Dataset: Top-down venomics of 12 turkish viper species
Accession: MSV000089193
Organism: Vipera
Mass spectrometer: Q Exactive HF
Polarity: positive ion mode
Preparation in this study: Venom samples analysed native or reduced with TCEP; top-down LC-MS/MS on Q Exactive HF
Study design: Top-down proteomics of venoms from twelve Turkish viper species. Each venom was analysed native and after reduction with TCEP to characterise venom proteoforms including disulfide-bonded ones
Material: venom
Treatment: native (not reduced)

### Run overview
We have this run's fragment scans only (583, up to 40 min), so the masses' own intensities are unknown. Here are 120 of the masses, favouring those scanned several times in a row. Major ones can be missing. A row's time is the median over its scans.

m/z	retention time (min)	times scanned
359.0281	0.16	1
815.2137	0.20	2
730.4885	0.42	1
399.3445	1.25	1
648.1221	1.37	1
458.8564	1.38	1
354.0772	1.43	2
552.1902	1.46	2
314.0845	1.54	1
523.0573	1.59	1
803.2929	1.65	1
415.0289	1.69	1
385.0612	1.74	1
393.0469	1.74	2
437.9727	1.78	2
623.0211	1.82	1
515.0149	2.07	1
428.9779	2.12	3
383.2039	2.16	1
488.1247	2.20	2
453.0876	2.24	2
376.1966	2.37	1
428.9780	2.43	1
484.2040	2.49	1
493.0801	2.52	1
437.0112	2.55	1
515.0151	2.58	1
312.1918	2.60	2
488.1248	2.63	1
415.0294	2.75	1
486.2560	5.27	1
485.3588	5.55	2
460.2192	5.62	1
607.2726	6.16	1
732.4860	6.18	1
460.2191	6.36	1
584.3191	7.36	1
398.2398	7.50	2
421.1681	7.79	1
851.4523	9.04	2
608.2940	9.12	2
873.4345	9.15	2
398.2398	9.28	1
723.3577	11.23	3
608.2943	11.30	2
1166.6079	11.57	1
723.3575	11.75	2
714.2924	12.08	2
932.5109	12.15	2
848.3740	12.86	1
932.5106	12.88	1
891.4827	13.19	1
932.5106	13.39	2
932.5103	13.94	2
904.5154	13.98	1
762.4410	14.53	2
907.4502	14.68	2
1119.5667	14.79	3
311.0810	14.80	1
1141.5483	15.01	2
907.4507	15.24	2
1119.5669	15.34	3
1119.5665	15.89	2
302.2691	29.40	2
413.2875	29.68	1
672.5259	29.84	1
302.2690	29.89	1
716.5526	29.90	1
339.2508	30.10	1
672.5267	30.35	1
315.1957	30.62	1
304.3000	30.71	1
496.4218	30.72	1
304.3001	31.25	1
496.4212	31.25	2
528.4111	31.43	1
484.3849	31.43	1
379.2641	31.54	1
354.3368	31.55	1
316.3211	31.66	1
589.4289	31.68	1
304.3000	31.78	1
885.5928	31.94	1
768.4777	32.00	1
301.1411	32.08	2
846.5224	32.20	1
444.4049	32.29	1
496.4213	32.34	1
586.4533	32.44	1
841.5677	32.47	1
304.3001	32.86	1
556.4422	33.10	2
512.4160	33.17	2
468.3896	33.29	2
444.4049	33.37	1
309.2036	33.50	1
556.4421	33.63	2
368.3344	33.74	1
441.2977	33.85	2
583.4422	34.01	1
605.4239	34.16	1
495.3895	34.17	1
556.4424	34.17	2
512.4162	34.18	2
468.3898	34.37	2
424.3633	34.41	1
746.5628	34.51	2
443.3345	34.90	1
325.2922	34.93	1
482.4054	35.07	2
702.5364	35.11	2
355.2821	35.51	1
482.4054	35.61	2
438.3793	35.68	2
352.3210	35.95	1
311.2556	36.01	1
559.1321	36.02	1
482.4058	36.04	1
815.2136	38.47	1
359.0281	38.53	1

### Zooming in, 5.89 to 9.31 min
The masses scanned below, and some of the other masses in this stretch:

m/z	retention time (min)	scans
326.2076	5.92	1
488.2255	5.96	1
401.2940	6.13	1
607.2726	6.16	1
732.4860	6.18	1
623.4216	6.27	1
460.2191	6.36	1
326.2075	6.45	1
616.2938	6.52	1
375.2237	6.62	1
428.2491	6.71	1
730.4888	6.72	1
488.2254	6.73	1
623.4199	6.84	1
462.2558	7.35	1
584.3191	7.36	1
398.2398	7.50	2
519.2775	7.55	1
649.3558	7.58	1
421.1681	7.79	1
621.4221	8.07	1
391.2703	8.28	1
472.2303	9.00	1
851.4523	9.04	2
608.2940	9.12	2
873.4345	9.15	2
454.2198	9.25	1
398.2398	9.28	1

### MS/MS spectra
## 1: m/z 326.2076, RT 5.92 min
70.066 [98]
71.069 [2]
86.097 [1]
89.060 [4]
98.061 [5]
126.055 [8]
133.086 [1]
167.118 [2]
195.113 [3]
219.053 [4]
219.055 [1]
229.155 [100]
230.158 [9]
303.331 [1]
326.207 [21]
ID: [M+H]+ of C16H27N3O4; a weak lead is Pro-Pro-Ile, CCC(C)C(NC(=O)C1CCCN1C(=O)C1CCCN1)C(=O)O or something close to it. Estimated probability 0.52. Class: Polypeptides.
Assigned peaks: m/z 326.207 precursor; m/z 229.155 C11H21N2O3+ loss of C5H7NO; m/z 126.055 C6H8NO2+; m/z 98.061 C5H8NO+; m/z 70.066 C4H8N+
Candidates for C16H27N3O4 [M+H]+, with the chance of each: Pro-Pro-Ile, CCC(C)C(NC(=O)C1CCCN1C(=O)C1CCCN1)C(=O)O, p=10%; Pro-Pro-Leu, CC(C)CC(NC(=O)C1CCCN1C(=O)C1CCCN1)C(=O)O, p=8%; not listed, p=82%

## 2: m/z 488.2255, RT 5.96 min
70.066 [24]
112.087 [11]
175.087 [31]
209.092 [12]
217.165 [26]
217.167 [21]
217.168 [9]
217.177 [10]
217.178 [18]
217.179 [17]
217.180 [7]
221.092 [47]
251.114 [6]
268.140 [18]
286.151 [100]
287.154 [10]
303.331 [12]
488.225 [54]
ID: Likely formula C22H29N7O6 ([M+H]+, ion C22H30N7O6+). Estimated probability 0.89.
Assigned peaks: m/z 488.225 precursor; m/z 286.151 C11H20N5O4+; m/z 268.140 C11H18N5O3+; m/z 251.114 C11H15N4O3+; m/z 221.092 C11H13N2O3+; m/z 217.180 C12H25O3+; m/z 217.178 C8H21N6O+; m/z 217.167 C9H21N4O2+; m/z 209.092 C10H13N2O3+; m/z 175.087 C10H11N2O+; m/z 112.087 C5H10N3+; m/z 70.066 C4H8N+
Candidates for C22H29N7O6 [M+H]+, with the chance of each: N=C(N)NCCCC(NC(=O)C1CCC(=O)N1)C(=O)NC(Cc1c[nH]c2ccc(O)cc12)C(=O)O (in silico), p=21%; not listed, p=79%

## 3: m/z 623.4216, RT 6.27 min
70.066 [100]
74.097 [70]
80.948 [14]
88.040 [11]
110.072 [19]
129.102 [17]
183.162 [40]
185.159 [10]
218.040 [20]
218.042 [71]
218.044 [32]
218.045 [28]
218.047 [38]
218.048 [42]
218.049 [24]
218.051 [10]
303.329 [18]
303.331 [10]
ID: By mass alone: 129.102 C6H13N2O+, 110.072 C5H8N3+, 88.040 C3H6NO2+, 74.097 C4H12N+, 70.066 C4H8N+. No formula scored well. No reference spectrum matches.

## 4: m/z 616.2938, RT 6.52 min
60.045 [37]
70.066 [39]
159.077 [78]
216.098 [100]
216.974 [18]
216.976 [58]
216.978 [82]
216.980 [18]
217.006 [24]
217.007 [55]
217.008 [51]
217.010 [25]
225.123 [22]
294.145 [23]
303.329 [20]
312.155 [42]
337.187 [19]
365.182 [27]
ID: By mass alone: 159.077 C6H11N2O3+, 70.066 C4H8N+, 60.045 C2H6NO+. No formula scored well. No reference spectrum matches.

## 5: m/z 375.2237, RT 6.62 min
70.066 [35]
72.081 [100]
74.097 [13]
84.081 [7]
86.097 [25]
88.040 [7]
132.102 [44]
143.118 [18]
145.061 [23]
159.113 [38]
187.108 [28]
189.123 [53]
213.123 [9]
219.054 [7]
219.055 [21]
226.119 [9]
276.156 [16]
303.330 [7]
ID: Likely formula C16H30N4O6 ([M+H]+, ion C16H31N4O6+). Estimated probability 0.94.
Assigned peaks: m/z 276.156 C11H22N3O5+ loss of C5H9NO; m/z 226.119 C10H16N3O3+; m/z 213.123 C10H17N2O3+; m/z 189.123 C8H17N2O3+; m/z 187.108 C8H15N2O3+; m/z 159.113 C7H15N2O2+; m/z 145.061 C5H9N2O3+; m/z 143.118 C7H15N2O+; m/z 132.102 C6H14NO2+; m/z 88.040 C3H6NO2+; m/z 86.097 C5H12N+; m/z 84.081 C5H10N+; m/z 74.097 C4H12N+; m/z 72.081 C4H10N+; m/z 70.066 C4H8N+

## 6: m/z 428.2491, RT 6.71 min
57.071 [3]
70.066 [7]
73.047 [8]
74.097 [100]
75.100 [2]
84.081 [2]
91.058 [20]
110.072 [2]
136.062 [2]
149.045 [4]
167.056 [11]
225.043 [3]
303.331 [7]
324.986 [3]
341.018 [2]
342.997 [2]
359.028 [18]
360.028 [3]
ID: By mass alone: 74.097 C4H12N+, 70.066 C4H8N+. Formula candidates: C18H38NO10+ 0.44. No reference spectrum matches.

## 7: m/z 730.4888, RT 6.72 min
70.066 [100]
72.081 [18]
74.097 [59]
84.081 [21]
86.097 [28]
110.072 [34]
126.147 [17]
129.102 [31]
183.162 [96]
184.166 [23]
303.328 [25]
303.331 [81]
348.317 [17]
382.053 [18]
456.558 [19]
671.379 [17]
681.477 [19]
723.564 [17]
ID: By mass alone: 129.102 C6H13N2O+, 110.072 C5H8N3+, 86.097 C5H12N+, 84.081 C5H10N+, 74.097 C4H12N+, 72.081 C4H10N+, 70.066 C4H8N+. No formula scored well. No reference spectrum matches.

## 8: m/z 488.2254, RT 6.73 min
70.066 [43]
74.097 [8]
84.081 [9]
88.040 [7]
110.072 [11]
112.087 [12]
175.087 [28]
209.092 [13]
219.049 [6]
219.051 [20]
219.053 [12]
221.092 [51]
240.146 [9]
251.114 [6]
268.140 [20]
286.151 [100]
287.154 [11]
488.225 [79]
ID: Likely formula C22H29N7O6 ([M+H]+, ion C22H30N7O6+). Estimated probability 0.91.
Assigned peaks: m/z 488.225 precursor; m/z 286.151 C11H20N5O4+; m/z 268.140 C11H18N5O3+; m/z 251.114 C11H15N4O3+; m/z 221.092 C11H13N2O3+; m/z 219.053 C9H7N4O3+; m/z 219.051 C7H5N7O2+•; m/z 209.092 C10H13N2O3+; m/z 175.087 C10H11N2O+; m/z 112.087 C5H10N3+; m/z 110.072 C5H8N3+; m/z 88.040 C3H6NO2+; m/z 84.081 C5H10N+; m/z 74.097 C4H12N+; m/z 70.066 C4H8N+
Candidates for C22H29N7O6 [M+H]+, with the chance of each: N=C(N)NCCCC(NC(=O)C1CCC(=O)N1)C(=O)NC(Cc1c[nH]c2ccc(O)cc12)C(=O)O (in silico), p=21%; not listed, p=79%

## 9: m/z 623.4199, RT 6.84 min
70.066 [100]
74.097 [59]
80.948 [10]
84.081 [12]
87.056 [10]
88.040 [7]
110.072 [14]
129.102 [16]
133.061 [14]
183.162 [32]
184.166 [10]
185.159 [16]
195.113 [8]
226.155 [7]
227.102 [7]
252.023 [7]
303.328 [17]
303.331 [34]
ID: By mass alone: 129.102 C6H13N2O+, 110.072 C5H8N3+, 88.040 C3H6NO2+, 87.056 C3H7N2O+, 84.081 C5H10N+, 74.097 C4H12N+, 70.066 C4H8N+. No formula scored well. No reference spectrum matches.

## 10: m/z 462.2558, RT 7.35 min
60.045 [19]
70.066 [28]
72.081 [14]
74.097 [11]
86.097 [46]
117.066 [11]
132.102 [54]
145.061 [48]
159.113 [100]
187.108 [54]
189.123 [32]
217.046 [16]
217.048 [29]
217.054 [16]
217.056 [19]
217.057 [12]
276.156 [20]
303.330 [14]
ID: By mass alone: 159.113 C7H15N2O2+, 145.061 C5H9N2O3+, 132.102 C6H14NO2+, 117.066 C4H9N2O2+, 86.097 C5H12N+, 74.097 C4H12N+, 72.081 C4H10N+, 70.066 C4H8N+, 60.045 C2H6NO+. Formula candidates: C19H36N5O8+ 0.16. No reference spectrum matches.

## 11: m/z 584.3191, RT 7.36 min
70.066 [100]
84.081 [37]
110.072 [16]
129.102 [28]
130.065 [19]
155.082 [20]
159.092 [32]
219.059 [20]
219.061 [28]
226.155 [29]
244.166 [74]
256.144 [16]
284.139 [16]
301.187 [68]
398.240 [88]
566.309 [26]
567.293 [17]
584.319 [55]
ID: Likely formula C29H41N7O6 ([M+H]+, ion C29H42N7O6+). Estimated probability 0.98. Class: Polypeptides.
Assigned peaks: m/z 584.319 precursor; m/z 567.293 C29H39N6O6+ loss of NH3; m/z 566.309 C29H40N7O5+ loss of H2O; m/z 398.240 C18H32N5O5+; m/z 301.187 C13H25N4O4+; m/z 284.139 C16H18N3O2+; m/z 256.144 C15H18N3O+; m/z 244.166 C11H22N3O3+; m/z 226.155 C11H20N3O2+; m/z 219.061 C7H11N2O6+; m/z 219.059 C5H9N5O5+•; m/z 159.092 C10H11N2+; m/z 155.082 C7H11N2O2+; m/z 130.065 C9H8N+; m/z 129.102 C6H13N2O+; m/z 110.072 C5H8N3+; m/z 84.081 C5H10N+; m/z 70.066 C4H8N+
Candidates for C29H41N7O6 [M+H]+, with the chance of each: NCCCCC(NC(=O)C1CCCN1C(=O)CNC(=O)C1CCCN1C(=O)C(N)Cc1c[nH]c2ccccc12)C(=O)O (in silico), p=16%; not listed, p=84%

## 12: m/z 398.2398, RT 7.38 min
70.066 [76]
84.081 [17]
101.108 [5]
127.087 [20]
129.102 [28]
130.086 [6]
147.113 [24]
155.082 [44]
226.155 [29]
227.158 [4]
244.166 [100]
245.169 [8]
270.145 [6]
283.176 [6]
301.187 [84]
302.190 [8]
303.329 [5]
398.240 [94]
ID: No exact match. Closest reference: prolylprolyllysine, NCCCCC(NC(=O)C1CCCN1C(=O)C1CCCN1)C(=O)O ([M+H]+ 341.2183), shifted by +57.0215 (+C2H3NO). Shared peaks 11, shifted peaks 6. Ion C18H32N5O5+, neutral C18H31N5O5. The link is tentative.
Assigned peaks: m/z 398.240 precursor; m/z 301.187 C13H25N4O4+ loss of C5H7NO; m/z 283.176 C13H23N4O3+; m/z 270.145 C12H20N3O4+; m/z 244.166 C11H22N3O3+; m/z 226.155 C11H20N3O2+; m/z 155.082 C7H11N2O2+; m/z 147.113 C6H15N2O2+; m/z 130.086 C6H12NO2+; m/z 129.102 C6H13N2O+; m/z 127.087 C6H11N2O+; m/z 101.108 C5H13N2+; m/z 84.081 C5H10N+; m/z 70.066 C4H8N+

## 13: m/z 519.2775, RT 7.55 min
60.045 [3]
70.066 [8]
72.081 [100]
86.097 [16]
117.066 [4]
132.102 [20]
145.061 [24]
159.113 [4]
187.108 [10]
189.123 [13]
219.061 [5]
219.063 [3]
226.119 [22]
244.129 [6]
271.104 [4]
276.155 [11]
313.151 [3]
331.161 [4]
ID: By mass alone: 145.061 C5H9N2O3+, 132.102 C6H14NO2+, 86.097 C5H12N+, 72.081 C4H10N+, 70.066 C4H8N+. No formula scored well. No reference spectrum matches.

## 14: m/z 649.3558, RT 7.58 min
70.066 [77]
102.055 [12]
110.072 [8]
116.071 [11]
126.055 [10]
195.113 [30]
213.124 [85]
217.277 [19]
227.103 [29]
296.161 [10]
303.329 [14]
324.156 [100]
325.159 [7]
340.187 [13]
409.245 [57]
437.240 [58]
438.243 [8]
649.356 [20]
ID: Ion formula probably C31H49N6O9+. Estimated probability 0.67.
Assigned peaks: m/z 649.356 precursor; m/z 437.240 C21H33N4O6+; m/z 340.187 C16H26N3O5+; m/z 324.156 C15H22N3O5+; m/z 296.161 C14H22N3O4+; m/z 227.103 C10H15N2O4+; m/z 213.124 C10H17N2O3+; m/z 195.113 C10H15N2O2+; m/z 126.055 C6H8NO2+; m/z 116.071 C5H10NO2+; m/z 110.072 C5H8N3+; m/z 102.055 C4H8NO2+; m/z 70.066 C4H8N+

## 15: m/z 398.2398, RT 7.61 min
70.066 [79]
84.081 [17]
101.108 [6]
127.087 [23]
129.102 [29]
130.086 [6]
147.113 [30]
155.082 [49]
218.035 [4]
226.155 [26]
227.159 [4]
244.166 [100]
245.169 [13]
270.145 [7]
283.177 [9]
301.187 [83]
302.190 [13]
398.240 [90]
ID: Likely formula C18H31N5O5 ([M+H]+, ion C18H32N5O5+). Estimated probability 1.00. Class: Polypeptides.
Assigned peaks: m/z 398.240 precursor; m/z 301.187 C13H25N4O4+ loss of C5H7NO; m/z 283.177 C13H23N4O3+; m/z 270.145 C12H20N3O4+; m/z 244.166 C11H22N3O3+; m/z 226.155 C11H20N3O2+; m/z 155.082 C7H11N2O2+; m/z 147.113 C6H15N2O2+; m/z 130.086 C6H12NO2+; m/z 129.102 C6H13N2O+; m/z 127.087 C6H11N2O+; m/z 101.108 C5H13N2+; m/z 84.081 C5H10N+; m/z 70.066 C4H8N+
Candidates for C18H31N5O5 [M+H]+, with the chance of each: NCCCCC(NC(=O)C1CCCN1C(=O)CNC(=O)C1CCCN1)C(=O)O (in silico), p=17%; not listed, p=83%

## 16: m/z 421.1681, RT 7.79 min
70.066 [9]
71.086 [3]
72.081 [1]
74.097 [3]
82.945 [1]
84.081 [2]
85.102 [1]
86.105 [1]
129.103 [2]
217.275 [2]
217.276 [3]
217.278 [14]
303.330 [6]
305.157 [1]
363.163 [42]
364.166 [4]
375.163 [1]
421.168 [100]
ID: By mass alone: 84.081 C5H10N+, 74.097 C4H12N+, 71.086 C5H11+, 70.066 C4H8N+. No formula scored well. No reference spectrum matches.

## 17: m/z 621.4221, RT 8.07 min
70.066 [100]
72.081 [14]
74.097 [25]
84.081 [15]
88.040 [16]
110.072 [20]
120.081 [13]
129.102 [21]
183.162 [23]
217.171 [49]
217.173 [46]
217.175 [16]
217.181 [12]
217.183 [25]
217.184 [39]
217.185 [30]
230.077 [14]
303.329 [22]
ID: By mass alone: 129.102 C6H13N2O+, 120.081 C8H10N+, 110.072 C5H8N3+, 88.040 C3H6NO2+, 84.081 C5H10N+, 74.097 C4H12N+, 72.081 C4H10N+, 70.066 C4H8N+. No formula scored well. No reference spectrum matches.

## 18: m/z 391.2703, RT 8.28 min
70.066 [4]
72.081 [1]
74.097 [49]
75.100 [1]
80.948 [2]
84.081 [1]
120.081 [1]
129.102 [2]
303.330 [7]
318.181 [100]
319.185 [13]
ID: Formula candidates: C21H35N4O3+ 0.73. The first would be C21H34N4O3 as [M+H]+. Assuming C21H35N4O3+: peaks explained: 318.181 C17H24N3O3+, 74.097 C4H12N+, 70.066 C4H8N+. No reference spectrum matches.

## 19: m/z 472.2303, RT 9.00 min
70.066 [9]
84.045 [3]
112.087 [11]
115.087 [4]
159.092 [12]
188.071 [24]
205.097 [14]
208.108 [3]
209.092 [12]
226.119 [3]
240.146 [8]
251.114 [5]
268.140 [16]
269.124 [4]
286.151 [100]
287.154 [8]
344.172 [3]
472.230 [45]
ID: Likely formula C22H29N7O5 ([M+H]+, ion C22H30N7O5+). Estimated probability 1.00. Class: Carboxylic acids and derivatives.
Assigned peaks: m/z 472.230 precursor; m/z 286.151 C11H20N5O4+; m/z 268.140 C11H18N5O3+; m/z 251.114 C11H15N4O3+; m/z 240.146 C10H18N5O2+; m/z 209.092 C10H13N2O3+; m/z 205.097 C11H13N2O2+; m/z 188.071 C11H10NO2+; m/z 159.092 C10H11N2+; m/z 115.087 C5H11N2O+; m/z 112.087 C5H10N3+; m/z 70.066 C4H8N+

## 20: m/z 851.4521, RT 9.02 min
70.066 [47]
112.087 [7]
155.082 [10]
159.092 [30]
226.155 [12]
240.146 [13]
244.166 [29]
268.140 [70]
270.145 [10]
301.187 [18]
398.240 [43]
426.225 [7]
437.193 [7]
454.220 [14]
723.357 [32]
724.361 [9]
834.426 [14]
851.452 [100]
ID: Likely formula C40H58N12O9 ([M+H]+, ion C40H59N12O9+). Estimated probability 0.98. Class: Polypeptides.
Assigned peaks: m/z 851.452 precursor; m/z 834.426 C40H56N11O9+ loss of NH3; m/z 723.357 C34H47N10O8+; m/z 301.187 C13H25N4O4+; m/z 244.166 C11H22N3O3+; m/z 226.155 C11H20N3O2+; m/z 159.092 C10H11N2+; m/z 155.082 C7H11N2O2+; m/z 112.087 C5H10N3+; m/z 70.066 C4H8N+
Candidates for C40H58N12O9 [M+H]+, with the chance of each: N=C(N)NCCCC(NC(=O)C1CCC(=O)N1)C(=O)NC(Cc1c[nH]c2ccccc12)C(=O)N1CCCC1C(=O)NCC(=O)N1CCCC1C(=O)NC(CCCCN)C(=O)O (in silico), p=16%; not listed, p=84%

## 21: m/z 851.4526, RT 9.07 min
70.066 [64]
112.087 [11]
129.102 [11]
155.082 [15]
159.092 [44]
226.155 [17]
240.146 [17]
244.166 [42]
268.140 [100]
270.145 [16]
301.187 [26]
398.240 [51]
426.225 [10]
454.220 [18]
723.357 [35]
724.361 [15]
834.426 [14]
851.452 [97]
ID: Likely formula C40H58N12O9 ([M+H]+, ion C40H59N12O9+). Estimated probability 0.98. Class: Polypeptides.
Assigned peaks: m/z 851.452 precursor; m/z 834.426 C40H56N11O9+ loss of NH3; m/z 723.357 C34H47N10O8+; m/z 301.187 C13H25N4O4+; m/z 244.166 C11H22N3O3+; m/z 226.155 C11H20N3O2+; m/z 159.092 C10H11N2+; m/z 155.082 C7H11N2O2+; m/z 129.102 C6H13N2O+; m/z 112.087 C5H10N3+; m/z 70.066 C4H8N+
Candidates for C40H58N12O9 [M+H]+, with the chance of each: N=C(N)NCCCC(NC(=O)C1CCC(=O)N1)C(=O)NC(Cc1c[nH]c2ccccc12)C(=O)N1CCCC1C(=O)NCC(=O)N1CCCC1C(=O)NC(CCCCN)C(=O)O (in silico), p=16%; not listed, p=84%

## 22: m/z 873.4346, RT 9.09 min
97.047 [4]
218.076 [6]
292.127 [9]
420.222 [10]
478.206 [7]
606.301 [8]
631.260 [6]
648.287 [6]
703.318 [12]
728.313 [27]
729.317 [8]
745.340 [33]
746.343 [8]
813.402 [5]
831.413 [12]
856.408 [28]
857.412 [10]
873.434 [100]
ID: Likely formula C40H58N12O9 ([M+Na]+, ion C40H58N12NaO9+). Estimated probability 0.91. Class: Polypeptides. This ion alone may not settle the call.
Assigned peaks: m/z 873.434 precursor; m/z 856.408 C40H55N11NaO9+ loss of NH3; m/z 831.413 C39H56N10NaO9+ loss of CH2N2; m/z 813.402 C39H54N10NaO8+ loss of CH4N2O; m/z 745.340 C34H46N10NaO8+; m/z 728.313 C34H43N9NaO8+

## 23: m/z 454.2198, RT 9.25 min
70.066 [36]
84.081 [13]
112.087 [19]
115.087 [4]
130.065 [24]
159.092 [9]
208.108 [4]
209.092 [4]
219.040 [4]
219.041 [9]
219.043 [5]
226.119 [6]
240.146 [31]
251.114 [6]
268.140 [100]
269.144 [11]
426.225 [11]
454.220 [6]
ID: Ion formula probably C21H32N3O8+. Possibly formed in the source. Estimated probability 0.78.
Assigned peaks: m/z 454.220 precursor; m/z 426.225 C20H32N3O7+ loss of CO; m/z 268.140 C10H22NO7+; m/z 251.114 C10H19O7+; m/z 240.146 C9H22NO6+; m/z 226.119 C10H16N3O3+; m/z 219.041 C10H7N2O4+; m/z 159.092 C10H11N2+; m/z 130.065 C9H8N+; m/z 115.087 C5H11N2O+; m/z 112.087 C5H10N3+; m/z 84.081 C5H10N+; m/z 70.066 C4H8N+

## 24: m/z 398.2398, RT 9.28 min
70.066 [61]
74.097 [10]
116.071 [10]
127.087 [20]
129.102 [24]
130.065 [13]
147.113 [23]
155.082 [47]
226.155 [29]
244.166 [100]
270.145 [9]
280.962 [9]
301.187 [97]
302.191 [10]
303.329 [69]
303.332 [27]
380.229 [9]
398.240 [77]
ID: Likely formula C18H31N5O5 ([M+H]+, ion C18H32N5O5+). Estimated probability 0.96. Class: Polypeptides.
Assigned peaks: m/z 398.240 precursor; m/z 380.229 C18H30N5O4+ loss of H2O; m/z 301.187 C13H25N4O4+ loss of C5H7NO; m/z 270.145 C12H20N3O4+; m/z 244.166 C11H22N3O3+; m/z 226.155 C11H20N3O2+; m/z 155.082 C7H11N2O2+; m/z 147.113 C6H15N2O2+; m/z 130.065 C9H8N+; m/z 129.102 C6H13N2O+; m/z 127.087 C6H11N2O+; m/z 116.071 C5H10NO2+; m/z 74.097 C4H12N+; m/z 70.066 C4H8N+
Candidates for C18H31N5O5 [M+H]+, with the chance of each: NCCCCC(NC(=O)C1CCCN1C(=O)CNC(=O)C1CCCN1)C(=O)O (in silico), p=17%; not listed, p=83%

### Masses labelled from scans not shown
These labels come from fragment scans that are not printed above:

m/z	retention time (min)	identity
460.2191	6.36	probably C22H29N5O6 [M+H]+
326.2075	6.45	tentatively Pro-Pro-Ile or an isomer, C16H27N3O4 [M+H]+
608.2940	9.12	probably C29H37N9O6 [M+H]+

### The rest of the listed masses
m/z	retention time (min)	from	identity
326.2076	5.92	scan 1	tentatively Pro-Pro-Ile or an isomer, C16H27N3O4 [M+H]+
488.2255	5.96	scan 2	probably C22H29N7O6 [M+H]+
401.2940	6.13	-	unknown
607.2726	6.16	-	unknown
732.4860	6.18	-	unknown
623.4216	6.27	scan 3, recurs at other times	unknown (perhaps background, or a peak's tail)
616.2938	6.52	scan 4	unknown
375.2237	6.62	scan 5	probably C16H30N4O6 [M+H]+
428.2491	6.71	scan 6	unknown
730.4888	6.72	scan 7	unknown
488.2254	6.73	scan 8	probably C22H29N7O6 [M+H]+
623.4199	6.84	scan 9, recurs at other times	unknown (perhaps background, or a peak's tail)
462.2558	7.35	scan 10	unknown
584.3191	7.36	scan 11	probably C29H41N7O6 [M+H]+
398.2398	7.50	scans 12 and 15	probably C18H31N5O5 [M+H]+
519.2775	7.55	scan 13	unknown
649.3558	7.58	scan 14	tentatively C31H49N6O9+
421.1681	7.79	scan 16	unknown
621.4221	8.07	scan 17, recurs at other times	unknown (perhaps background, or a peak's tail)
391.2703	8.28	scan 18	unknown
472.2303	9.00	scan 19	probably C22H29N7O5 [M+H]+
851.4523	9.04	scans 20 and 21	probably C40H58N12O9 [M+H]+
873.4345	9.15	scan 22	probably C40H58N12O9 [M+Na]+
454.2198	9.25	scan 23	tentatively C21H32N3O8+
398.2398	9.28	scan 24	probably C18H31N5O5 [M+H]+